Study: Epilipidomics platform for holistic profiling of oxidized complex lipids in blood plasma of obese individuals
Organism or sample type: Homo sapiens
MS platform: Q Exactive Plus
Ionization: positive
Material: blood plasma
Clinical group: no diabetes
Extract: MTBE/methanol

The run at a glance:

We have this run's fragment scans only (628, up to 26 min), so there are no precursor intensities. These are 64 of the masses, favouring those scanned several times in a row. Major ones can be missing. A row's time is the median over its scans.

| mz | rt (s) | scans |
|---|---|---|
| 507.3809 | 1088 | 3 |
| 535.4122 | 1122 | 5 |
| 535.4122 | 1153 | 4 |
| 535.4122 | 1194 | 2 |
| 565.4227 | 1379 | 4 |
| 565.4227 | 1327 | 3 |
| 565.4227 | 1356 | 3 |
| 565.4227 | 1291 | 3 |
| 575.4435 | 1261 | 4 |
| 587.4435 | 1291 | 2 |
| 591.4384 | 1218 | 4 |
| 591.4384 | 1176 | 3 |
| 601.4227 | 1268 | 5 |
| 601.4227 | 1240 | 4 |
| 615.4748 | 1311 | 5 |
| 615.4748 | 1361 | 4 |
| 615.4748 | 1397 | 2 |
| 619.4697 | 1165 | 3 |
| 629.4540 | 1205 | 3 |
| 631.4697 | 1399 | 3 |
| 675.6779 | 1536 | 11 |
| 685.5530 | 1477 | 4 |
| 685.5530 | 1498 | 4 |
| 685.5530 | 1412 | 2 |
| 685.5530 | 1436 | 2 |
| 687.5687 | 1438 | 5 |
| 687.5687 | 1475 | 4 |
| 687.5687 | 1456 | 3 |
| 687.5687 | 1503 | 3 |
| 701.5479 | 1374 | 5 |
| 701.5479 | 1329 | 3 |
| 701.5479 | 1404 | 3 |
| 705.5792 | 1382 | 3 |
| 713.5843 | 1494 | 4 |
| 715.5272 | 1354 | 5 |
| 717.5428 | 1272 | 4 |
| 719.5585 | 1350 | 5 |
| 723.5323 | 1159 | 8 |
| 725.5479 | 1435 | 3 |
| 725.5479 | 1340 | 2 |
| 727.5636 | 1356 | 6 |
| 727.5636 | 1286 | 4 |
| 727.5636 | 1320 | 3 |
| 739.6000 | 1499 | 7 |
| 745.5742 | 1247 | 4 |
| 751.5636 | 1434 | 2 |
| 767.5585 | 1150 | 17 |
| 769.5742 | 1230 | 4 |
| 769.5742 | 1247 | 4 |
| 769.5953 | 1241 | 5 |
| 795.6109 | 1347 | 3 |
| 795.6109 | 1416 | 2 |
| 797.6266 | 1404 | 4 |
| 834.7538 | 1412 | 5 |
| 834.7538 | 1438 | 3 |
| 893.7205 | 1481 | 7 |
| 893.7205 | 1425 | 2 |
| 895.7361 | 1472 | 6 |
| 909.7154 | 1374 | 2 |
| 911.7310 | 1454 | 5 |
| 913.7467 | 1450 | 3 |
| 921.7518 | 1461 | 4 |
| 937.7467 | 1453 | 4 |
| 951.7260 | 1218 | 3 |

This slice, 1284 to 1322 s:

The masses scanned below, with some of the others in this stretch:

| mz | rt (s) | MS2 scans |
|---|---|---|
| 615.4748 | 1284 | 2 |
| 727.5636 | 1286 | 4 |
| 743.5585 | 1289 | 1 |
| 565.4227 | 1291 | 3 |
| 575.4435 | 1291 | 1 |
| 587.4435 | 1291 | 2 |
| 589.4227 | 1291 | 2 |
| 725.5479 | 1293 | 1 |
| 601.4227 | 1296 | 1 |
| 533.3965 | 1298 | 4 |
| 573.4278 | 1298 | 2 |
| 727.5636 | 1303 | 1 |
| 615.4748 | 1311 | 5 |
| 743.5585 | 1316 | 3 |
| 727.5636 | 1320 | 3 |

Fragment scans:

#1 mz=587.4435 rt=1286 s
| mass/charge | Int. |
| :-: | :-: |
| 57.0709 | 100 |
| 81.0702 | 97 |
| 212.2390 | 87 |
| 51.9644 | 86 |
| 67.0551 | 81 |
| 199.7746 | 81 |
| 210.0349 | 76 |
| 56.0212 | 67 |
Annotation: Tentative composition C33H64O6P+. A better scan would help confirm this.

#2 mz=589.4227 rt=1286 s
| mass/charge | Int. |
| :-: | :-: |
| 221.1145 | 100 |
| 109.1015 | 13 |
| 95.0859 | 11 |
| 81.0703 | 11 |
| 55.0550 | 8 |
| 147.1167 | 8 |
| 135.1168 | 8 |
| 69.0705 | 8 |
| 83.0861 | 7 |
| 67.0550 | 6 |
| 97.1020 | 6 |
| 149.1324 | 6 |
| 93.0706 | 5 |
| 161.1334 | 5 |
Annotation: Tentative composition C32H62O7P+. A better scan would help confirm this. Some main peaks are unassigned, so the spectrum may be mixed.

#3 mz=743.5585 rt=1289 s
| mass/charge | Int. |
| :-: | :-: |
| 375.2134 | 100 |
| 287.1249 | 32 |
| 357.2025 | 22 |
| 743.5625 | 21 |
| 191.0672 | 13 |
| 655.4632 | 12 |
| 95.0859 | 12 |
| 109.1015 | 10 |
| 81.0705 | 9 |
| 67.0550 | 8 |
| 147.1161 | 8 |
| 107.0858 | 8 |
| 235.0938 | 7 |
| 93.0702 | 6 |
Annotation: Tentative composition C47H76NaO5+.

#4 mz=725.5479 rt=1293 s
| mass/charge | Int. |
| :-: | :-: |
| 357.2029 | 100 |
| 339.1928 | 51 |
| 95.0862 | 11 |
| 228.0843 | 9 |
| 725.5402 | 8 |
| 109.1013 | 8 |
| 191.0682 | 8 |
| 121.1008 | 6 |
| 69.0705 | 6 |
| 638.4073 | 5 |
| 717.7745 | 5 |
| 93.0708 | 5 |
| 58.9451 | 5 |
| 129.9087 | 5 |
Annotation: Small ions: 109.1013 C8H13+, 95.0862 C7H11+, 69.0705 C5H9+.

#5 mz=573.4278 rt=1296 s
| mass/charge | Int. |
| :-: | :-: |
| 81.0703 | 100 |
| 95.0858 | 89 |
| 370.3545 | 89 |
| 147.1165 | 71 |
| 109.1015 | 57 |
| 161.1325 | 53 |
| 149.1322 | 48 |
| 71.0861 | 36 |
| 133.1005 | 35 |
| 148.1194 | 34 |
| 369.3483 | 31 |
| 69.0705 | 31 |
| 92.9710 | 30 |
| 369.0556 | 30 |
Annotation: Small ions: 109.1015 C8H13+, 95.0858 C7H11+, 81.0703 C6H9+, 71.0861 C5H11+, 69.0705 C5H9+.

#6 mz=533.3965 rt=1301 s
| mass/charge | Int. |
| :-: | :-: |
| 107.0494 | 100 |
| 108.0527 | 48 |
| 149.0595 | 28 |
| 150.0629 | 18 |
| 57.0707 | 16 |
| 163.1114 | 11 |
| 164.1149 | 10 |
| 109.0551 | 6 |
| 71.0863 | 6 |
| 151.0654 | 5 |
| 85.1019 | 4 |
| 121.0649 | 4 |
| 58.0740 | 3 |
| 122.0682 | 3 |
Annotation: Small ions: 107.0494 C7H7O+, 71.0863 C5H11+.

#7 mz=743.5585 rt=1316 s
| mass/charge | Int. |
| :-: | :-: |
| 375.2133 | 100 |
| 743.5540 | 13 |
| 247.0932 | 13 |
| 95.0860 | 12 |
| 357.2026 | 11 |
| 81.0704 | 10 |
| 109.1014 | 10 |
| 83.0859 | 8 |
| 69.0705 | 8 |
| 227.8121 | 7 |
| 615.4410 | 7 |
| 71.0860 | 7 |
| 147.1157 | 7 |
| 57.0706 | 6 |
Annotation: Small ions: 109.1014 C8H13+, 95.0860 C7H11+, 83.0859 C6H11+, 81.0704 C6H9+, 71.0860 C5H11+, 69.0705 C5H9+.

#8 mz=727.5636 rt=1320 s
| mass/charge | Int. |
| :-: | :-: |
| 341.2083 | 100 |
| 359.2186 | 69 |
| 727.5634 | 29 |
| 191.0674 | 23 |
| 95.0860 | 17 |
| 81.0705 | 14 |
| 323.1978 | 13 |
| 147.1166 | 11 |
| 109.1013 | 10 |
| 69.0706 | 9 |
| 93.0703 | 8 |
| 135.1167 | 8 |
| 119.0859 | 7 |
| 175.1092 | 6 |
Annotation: Small ions: 119.0859 C9H11+, 109.1013 C8H13+, 95.0860 C7H11+, 93.0703 C7H9+, 81.0705 C6H9+, 69.0706 C5H9+.

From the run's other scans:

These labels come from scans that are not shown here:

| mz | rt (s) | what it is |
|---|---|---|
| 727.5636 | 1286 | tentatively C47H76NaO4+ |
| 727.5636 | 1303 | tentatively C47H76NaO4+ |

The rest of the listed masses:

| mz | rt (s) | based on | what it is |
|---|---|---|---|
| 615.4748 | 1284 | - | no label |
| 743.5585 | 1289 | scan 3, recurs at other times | tentatively C47H76NaO5+ (perhaps background, or a peak's tail) |
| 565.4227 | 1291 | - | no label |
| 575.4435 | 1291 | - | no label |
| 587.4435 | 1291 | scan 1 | tentatively C33H64O6P+ |
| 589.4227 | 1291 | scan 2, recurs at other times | tentatively C32H62O7P+ (the spectrum may be mixed) (perhaps background, or a peak's tail) |
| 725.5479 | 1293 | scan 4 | no label |
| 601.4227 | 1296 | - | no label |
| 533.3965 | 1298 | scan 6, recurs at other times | no label (perhaps background, or a peak's tail) |
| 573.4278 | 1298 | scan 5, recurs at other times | no label (perhaps background, or a peak's tail) |
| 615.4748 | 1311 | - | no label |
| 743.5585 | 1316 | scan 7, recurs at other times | no label (perhaps background, or a peak's tail) |
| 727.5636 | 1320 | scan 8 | no label |